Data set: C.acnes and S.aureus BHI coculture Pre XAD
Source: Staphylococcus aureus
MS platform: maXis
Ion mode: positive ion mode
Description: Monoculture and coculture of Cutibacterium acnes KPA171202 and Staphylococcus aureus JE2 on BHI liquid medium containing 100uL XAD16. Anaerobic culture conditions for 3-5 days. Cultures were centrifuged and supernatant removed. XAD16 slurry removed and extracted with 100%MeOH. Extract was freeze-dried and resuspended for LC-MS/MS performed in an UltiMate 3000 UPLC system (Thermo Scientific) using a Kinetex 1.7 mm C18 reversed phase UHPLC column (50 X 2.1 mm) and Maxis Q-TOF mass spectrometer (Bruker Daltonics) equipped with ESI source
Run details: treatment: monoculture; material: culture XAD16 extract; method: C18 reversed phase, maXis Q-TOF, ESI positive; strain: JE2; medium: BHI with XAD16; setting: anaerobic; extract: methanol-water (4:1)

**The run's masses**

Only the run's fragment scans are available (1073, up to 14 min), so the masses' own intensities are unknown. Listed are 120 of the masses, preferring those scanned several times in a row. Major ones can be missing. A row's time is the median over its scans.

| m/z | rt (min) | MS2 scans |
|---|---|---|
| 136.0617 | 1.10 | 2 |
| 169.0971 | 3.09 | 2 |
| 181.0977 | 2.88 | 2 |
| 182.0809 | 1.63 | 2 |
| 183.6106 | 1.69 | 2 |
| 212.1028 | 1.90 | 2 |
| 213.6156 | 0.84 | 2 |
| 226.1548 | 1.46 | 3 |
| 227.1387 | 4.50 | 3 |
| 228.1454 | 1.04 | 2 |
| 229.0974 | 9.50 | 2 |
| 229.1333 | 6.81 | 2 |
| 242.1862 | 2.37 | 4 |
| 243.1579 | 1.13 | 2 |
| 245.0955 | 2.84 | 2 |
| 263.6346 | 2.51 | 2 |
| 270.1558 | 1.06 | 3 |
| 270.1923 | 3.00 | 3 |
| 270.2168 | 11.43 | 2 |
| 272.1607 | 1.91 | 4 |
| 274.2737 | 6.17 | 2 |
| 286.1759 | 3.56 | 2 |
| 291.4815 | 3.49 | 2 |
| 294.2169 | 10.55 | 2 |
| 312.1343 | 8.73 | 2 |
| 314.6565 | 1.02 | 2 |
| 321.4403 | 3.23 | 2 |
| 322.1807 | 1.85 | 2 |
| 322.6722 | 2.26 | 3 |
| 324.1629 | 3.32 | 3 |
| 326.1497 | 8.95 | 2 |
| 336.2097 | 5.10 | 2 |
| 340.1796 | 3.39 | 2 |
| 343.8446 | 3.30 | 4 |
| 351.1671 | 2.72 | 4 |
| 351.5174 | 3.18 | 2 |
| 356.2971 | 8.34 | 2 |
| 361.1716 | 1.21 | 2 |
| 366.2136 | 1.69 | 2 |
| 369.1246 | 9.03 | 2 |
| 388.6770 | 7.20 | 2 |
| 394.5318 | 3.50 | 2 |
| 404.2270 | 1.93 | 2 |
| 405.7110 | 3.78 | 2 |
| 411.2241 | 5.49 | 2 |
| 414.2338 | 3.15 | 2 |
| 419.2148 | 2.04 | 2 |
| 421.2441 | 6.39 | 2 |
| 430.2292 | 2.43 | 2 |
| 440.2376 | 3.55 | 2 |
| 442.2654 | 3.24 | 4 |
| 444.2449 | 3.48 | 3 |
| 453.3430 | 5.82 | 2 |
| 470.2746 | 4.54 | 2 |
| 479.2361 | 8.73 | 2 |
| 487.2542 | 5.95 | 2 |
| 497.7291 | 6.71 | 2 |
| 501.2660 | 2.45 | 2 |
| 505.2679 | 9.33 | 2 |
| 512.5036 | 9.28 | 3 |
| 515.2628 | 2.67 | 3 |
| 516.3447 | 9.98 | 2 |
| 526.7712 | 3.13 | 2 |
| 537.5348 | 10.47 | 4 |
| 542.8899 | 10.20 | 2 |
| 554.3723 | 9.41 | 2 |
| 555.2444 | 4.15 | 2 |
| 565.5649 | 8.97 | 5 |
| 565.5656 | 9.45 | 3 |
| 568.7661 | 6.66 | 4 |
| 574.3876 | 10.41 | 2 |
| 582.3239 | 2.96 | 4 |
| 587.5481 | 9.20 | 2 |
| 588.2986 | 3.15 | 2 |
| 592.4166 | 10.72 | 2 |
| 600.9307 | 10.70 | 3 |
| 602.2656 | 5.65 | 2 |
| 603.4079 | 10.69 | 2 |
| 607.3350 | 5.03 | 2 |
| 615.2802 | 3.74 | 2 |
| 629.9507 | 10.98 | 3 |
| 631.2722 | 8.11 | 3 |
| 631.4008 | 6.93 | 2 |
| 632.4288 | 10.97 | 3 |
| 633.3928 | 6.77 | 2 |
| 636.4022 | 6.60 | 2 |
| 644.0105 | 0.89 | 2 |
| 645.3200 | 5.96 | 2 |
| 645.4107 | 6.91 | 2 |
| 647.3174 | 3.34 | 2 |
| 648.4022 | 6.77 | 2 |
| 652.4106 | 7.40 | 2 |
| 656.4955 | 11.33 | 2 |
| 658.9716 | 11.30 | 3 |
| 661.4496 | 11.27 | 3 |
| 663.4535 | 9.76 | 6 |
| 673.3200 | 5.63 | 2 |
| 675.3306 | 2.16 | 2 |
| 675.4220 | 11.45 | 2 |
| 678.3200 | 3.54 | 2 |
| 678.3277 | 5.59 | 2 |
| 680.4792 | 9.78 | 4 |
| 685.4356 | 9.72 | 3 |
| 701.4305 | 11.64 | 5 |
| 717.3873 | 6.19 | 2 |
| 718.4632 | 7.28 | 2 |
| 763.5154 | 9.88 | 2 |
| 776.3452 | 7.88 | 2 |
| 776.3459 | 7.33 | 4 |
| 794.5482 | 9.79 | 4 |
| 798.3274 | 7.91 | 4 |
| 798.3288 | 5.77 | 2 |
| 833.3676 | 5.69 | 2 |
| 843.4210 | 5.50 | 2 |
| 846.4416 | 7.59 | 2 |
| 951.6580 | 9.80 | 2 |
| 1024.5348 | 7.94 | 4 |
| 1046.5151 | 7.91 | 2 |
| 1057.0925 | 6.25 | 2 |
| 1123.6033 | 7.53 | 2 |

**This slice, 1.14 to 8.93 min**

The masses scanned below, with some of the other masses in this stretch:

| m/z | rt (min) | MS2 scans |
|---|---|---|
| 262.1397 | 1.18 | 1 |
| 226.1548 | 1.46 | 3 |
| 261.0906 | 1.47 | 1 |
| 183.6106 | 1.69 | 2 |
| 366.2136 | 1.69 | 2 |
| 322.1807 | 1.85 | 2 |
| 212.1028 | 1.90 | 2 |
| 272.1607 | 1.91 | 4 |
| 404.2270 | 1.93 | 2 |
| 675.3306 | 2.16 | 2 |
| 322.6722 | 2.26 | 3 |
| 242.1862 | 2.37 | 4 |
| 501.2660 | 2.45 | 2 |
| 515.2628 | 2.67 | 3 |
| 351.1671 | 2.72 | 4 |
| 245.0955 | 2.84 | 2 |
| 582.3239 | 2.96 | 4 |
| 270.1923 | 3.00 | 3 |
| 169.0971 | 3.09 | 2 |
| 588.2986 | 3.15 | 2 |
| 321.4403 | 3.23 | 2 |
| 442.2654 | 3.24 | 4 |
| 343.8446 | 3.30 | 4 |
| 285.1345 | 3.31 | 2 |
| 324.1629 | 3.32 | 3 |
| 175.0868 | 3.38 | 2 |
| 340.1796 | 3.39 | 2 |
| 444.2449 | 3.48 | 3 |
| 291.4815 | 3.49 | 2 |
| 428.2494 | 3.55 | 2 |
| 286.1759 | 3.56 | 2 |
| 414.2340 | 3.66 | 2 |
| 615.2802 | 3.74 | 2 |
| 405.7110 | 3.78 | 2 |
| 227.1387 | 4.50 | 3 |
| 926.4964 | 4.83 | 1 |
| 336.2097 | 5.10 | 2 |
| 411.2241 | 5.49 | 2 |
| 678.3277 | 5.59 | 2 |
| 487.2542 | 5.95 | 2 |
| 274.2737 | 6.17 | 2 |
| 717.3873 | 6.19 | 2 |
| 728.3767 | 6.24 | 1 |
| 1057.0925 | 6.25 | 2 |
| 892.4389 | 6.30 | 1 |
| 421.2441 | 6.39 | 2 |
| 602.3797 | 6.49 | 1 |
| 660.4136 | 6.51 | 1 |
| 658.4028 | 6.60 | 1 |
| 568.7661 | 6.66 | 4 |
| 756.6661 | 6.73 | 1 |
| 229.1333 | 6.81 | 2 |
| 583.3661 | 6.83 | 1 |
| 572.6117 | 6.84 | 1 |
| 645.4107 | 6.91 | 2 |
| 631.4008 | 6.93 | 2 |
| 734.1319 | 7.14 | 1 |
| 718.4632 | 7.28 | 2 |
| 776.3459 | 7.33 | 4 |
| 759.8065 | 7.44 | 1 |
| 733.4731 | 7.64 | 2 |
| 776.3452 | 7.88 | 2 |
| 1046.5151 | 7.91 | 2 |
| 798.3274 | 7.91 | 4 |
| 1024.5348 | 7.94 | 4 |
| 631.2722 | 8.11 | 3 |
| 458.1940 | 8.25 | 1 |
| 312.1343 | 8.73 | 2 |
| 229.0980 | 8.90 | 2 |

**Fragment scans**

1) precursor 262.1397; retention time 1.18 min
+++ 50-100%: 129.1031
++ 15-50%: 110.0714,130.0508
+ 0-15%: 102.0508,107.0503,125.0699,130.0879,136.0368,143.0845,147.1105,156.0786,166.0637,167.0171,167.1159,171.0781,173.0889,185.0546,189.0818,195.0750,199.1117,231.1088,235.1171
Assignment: Small ions: 110.0714 C5H8N3+. Commonly read as 110.0714 (histidine immonium), though other structures fit.

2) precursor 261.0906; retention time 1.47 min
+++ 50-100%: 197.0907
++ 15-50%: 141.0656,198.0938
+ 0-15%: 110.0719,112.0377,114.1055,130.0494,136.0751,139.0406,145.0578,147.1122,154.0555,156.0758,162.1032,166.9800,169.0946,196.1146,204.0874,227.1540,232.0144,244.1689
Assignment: Small ions: 141.0656 C6H9N2O2+, 130.0494 C5H8NO3+.

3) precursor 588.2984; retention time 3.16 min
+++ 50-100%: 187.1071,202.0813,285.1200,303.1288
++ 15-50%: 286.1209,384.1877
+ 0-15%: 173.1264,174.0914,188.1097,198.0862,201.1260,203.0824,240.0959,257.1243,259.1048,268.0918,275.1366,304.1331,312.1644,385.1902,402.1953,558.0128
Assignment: C24H42N7O10+; most likely C24H41N7O10 as [M+H]+. No structure assigned.

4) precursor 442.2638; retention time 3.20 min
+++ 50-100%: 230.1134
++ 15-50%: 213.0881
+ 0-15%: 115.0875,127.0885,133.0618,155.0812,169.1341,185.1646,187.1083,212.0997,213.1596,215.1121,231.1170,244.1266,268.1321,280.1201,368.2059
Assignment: C20H36N5O6+; most likely C20H35N5O6 as [M+H]+. No structure assigned.
Possible structures for C20H35N5O6 [M+H]+ (probability):
- 0.10 CCC(C)C(N)C(=O)NC(C(=O)N1CCCC1C(=O)NC(CC(N)=O)C(=O)O)C(C)C (in silico)
- 0.07 CC(C)CC(N)C(=O)NC(C(=O)N1CCCC1C(=O)NC(CC(N)=O)C(=O)O)C(C)C (in silico)
- 0.83 something else

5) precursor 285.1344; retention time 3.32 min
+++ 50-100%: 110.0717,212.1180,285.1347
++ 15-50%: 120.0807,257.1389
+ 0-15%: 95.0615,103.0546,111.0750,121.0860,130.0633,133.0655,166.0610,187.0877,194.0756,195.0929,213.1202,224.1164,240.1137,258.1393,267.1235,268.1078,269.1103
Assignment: The ion is C15H17N4O2+. Class: Carboxylic acids and derivatives.
Possible structures (probability):
- 0.49 CYCLO(-HIS-PHE), O=C1NC(Cc2cnc[nH]2)C(=O)NC1Cc1ccccc1 as [M+H]+
- 0.14 Phe-his, NC(Cc1ccccc1)C(=O)NC(Cc1cnc[nH]1)C(=O)O as [M+H-H2O]+
- 0.37 something else

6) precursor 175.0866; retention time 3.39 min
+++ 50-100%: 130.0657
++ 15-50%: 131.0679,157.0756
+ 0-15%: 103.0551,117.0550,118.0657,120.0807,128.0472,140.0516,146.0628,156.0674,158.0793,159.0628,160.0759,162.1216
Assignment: C10H11N2O+; most likely C10H10N2O as [M+H]+. No structure assigned.
Possible structures for C10H10N2O [M+H]+ (probability):
- 0.17 2-amino-1-(1H-indol-3-yl)ethanone, NCC(=O)c1c[nH]c2ccccc12
- 0.83 something else

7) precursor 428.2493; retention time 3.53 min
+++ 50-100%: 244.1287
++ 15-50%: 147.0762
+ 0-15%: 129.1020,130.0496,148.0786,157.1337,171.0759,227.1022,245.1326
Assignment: C19H34N5O6+; most likely C19H33N5O6 as [M+H]+. No structure assigned.
Possible structures for C19H33N5O6 [M+H]+ (probability):
- 0.13 CCC(C)C(NC(=O)C(C)N)C(=O)N1CCCC1C(=O)NC(CCC(N)=O)C(=O)O (in silico)
- 0.08 CC(C)CC(NC(=O)C(C)N)C(=O)N1CCCC1C(=O)NC(CCC(N)=O)C(=O)O (in silico)
- 0.79 something else

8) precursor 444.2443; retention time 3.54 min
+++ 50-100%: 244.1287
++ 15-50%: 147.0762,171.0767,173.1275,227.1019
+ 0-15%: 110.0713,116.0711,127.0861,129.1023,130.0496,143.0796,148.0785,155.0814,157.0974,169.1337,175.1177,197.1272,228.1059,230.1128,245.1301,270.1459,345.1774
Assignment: C19H34N5O7+; most likely C19H33N5O7 as [M+H]+. No structure assigned.

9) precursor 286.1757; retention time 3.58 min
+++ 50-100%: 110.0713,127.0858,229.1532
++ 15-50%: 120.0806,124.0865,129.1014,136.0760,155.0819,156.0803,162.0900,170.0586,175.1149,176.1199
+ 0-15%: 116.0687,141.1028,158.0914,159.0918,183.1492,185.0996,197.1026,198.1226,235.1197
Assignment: C13H24N3O4+; most likely C13H23N3O4 as [M+H]+. No structure assigned.
Possible structures for C13H23N3O4 [M+H]+ (probability):
- 0.14 Gly-Pro-Ile, CCC(C)C(NC(=O)C1CCCN1C(=O)CN)C(=O)O
- 0.08 Gly-Pro-Leu, CC(C)CC(NC(=O)C1CCCN1C(=O)CN)C(=O)O
- 0.78 something else

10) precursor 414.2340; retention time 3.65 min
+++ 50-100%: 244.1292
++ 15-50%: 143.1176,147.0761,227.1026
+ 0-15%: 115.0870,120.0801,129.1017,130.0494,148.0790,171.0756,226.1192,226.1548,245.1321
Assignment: C18H32N5O6+; most likely C18H31N5O6 as [M+H]+. No structure assigned. Class: Polypeptides.

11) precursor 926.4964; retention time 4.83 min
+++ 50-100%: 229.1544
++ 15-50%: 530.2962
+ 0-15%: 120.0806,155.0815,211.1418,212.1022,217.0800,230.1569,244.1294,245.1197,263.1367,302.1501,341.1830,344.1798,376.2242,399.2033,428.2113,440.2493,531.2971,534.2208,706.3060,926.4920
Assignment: C45H68N9O12+; most likely C45H67N9O12 as [M+H]+. No structure assigned.

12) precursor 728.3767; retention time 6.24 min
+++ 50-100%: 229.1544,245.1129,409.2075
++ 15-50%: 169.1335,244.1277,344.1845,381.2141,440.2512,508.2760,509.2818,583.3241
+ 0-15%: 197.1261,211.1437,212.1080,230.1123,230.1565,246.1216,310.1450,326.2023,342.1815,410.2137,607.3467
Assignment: Small ions: 169.1335 C9H17N2O+.

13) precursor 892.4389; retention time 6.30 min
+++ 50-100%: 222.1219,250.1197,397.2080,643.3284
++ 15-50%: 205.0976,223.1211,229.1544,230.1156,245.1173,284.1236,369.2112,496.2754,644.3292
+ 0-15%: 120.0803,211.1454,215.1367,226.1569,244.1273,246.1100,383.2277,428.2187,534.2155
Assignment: Small ions: 120.0803 C8H10N+.

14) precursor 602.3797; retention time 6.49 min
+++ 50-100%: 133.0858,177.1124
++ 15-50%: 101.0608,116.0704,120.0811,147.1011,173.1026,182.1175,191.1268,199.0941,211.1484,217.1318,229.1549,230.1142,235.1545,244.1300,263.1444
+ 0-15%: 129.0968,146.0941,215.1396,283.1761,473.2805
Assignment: Small ions: 147.1011 C7H15O3+, 133.0858 C6H13O3+, 120.0811 C8H10N+, 116.0704 C5H10NO2+. Commonly read as 133.0858 (polyethylene glycol unit), 120.0811 (phenylalanine immonium), though other structures fit.

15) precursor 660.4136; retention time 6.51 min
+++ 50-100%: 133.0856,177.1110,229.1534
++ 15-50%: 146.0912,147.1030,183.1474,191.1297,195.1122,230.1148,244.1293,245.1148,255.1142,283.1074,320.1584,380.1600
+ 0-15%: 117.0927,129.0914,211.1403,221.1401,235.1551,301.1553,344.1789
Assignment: Small ions: 133.0856 C6H13O3+, 129.0914 C7H13O2+. Commonly read as 133.0856 (polyethylene glycol unit), though other structures fit.

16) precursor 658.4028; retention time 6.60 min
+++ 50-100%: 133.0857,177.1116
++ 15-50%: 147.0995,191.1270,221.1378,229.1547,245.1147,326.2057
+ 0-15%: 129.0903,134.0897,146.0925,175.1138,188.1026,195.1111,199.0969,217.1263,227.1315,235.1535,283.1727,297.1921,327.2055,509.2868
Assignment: Small ions: 146.0925 C5H12N3O2+, 133.0857 C6H13O3+. Commonly read as 133.0857 (polyethylene glycol unit), though other structures fit.

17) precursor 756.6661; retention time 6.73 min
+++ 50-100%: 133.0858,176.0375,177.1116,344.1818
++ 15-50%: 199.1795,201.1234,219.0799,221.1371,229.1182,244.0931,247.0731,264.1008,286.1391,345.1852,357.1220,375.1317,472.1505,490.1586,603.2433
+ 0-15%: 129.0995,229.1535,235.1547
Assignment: Small ions: 133.0858 C6H13O3+. Commonly read as 133.0858 (polyethylene glycol unit), though other structures fit.

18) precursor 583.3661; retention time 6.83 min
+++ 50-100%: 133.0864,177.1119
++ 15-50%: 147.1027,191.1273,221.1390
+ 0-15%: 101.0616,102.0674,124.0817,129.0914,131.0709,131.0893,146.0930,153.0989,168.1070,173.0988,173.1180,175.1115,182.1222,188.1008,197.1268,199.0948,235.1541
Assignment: Small ions: 133.0864 C6H13O3+, 129.0914 C7H13O2+. Commonly read as 133.0864 (polyethylene glycol unit), though other structures fit.

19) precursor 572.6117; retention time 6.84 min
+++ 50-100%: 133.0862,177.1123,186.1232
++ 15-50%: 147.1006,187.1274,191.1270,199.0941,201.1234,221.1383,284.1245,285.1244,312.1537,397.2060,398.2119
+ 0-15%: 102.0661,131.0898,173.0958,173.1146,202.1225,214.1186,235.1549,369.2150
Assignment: Small ions: 133.0862 C6H13O3+, 102.0661 C3H8N3O+. Commonly read as 133.0862 (polyethylene glycol unit), though other structures fit.

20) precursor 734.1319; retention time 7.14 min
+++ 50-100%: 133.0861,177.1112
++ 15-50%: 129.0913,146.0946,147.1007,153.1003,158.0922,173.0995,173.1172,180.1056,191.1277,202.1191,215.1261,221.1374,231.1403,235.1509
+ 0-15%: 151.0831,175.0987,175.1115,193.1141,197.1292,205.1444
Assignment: Small ions: 173.1172 C9H17O3+, 158.0922 C6H12N3O2+, 133.0861 C6H13O3+, 129.0913 C7H13O2+. Commonly read as 133.0861 (polyethylene glycol unit), though other structures fit.

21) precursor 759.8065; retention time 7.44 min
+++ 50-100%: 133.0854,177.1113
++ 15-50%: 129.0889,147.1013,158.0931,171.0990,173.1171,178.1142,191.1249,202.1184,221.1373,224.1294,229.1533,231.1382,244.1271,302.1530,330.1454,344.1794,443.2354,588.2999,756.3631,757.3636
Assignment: Small ions: 173.1171 C9H17O3+, 147.1013 C7H15O3+, 133.0854 C6H13O3+. Commonly read as 133.0854 (polyethylene glycol unit), though other structures fit.

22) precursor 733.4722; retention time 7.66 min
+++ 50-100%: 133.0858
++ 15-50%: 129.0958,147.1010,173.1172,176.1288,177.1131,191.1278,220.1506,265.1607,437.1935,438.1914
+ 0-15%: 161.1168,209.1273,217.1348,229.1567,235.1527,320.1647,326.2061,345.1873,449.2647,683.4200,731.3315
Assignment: Small ions: 173.1172 C9H17O3+, 161.1168 C8H17O3+, 133.0858 C6H13O3+. Commonly read as 133.0858 (polyethylene glycol unit), though other structures fit.

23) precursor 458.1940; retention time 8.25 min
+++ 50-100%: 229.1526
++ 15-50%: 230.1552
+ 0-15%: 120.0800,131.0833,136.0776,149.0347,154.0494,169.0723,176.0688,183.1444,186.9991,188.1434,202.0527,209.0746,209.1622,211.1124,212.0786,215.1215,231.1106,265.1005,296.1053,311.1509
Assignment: Small ions: 169.0723 C6H9N4O2+, 154.0494 C7H8NO3+.

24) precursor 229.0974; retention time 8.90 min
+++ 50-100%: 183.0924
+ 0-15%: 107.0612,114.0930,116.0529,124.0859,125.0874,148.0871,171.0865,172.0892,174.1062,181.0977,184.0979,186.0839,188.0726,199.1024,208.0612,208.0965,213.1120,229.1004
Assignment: Precursor loses CH2O2 to 183.0924. Small ions: 148.0871 C8H10N3+.

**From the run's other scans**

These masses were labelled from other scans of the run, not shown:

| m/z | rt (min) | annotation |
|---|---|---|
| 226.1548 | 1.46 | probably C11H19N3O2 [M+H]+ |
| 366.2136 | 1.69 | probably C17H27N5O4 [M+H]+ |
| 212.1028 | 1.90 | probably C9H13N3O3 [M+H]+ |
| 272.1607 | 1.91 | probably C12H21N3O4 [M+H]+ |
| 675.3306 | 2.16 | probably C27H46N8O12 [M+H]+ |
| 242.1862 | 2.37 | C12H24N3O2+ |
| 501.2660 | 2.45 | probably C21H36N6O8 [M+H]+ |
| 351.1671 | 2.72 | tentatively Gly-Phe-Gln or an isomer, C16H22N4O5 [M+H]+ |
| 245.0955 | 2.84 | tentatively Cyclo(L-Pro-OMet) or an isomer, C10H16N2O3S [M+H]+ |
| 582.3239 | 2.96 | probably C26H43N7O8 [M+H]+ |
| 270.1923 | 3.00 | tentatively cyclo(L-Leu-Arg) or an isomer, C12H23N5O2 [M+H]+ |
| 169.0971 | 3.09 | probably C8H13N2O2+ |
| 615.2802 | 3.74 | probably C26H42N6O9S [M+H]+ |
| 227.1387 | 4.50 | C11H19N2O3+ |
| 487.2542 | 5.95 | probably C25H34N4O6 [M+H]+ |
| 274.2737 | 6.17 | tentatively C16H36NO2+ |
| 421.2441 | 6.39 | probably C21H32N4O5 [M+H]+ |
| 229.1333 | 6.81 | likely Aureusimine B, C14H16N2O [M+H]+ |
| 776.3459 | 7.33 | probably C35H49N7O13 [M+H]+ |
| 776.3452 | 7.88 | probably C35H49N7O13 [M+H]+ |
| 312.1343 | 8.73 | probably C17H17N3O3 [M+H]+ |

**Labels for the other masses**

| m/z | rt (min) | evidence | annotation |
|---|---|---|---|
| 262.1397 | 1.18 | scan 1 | unknown |
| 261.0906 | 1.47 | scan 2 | unknown |
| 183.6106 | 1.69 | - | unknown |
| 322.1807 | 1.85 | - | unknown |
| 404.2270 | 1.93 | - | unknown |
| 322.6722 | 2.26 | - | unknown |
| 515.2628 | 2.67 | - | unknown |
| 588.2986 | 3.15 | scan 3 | probably C24H41N7O10 [M+H]+ |
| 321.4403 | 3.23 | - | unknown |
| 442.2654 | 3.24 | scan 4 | probably C20H35N5O6 [M+H]+ |
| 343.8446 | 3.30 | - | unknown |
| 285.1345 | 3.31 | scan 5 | C15H17N4O2+ |
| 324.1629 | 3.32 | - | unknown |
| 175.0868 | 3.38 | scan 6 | probably C10H10N2O [M+H]+ |
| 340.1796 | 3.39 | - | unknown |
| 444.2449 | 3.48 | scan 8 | probably C19H33N5O7 [M+H]+ |
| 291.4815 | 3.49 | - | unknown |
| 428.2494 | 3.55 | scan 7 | probably C19H33N5O6 [M+H]+ |
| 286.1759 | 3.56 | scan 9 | probably C13H23N3O4 [M+H]+ |
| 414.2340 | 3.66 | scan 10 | probably C18H31N5O6 [M+H]+ |
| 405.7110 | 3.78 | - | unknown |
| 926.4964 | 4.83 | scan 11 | probably C45H67N9O12 [M+H]+ |
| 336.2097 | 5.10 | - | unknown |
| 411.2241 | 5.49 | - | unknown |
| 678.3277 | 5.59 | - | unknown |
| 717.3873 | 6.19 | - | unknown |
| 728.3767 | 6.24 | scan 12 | unknown |
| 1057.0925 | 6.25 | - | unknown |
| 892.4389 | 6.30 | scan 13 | unknown |
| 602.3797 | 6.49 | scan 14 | unknown |
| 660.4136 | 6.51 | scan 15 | unknown |
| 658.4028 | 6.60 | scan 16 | unknown |
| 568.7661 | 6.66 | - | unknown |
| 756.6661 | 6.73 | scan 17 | unknown |
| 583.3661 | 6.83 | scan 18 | unknown |
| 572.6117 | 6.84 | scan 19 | unknown |
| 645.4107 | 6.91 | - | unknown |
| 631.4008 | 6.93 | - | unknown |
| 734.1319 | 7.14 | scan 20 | unknown |
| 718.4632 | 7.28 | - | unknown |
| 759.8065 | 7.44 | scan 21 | unknown |
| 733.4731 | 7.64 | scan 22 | unknown |
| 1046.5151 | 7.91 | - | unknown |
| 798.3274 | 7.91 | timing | probably [M+Na]+ of the molecule that gives 776.3452 (C35H49N7O13) |
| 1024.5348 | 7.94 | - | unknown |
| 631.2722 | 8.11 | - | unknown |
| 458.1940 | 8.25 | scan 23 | unknown |
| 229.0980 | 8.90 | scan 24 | unknown |

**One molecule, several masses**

- At 7.88 min, 2 masses probably come from one molecule, C35H49N7O13: 776.3452 [M+H]+ and 798.3274 [M+Na]+.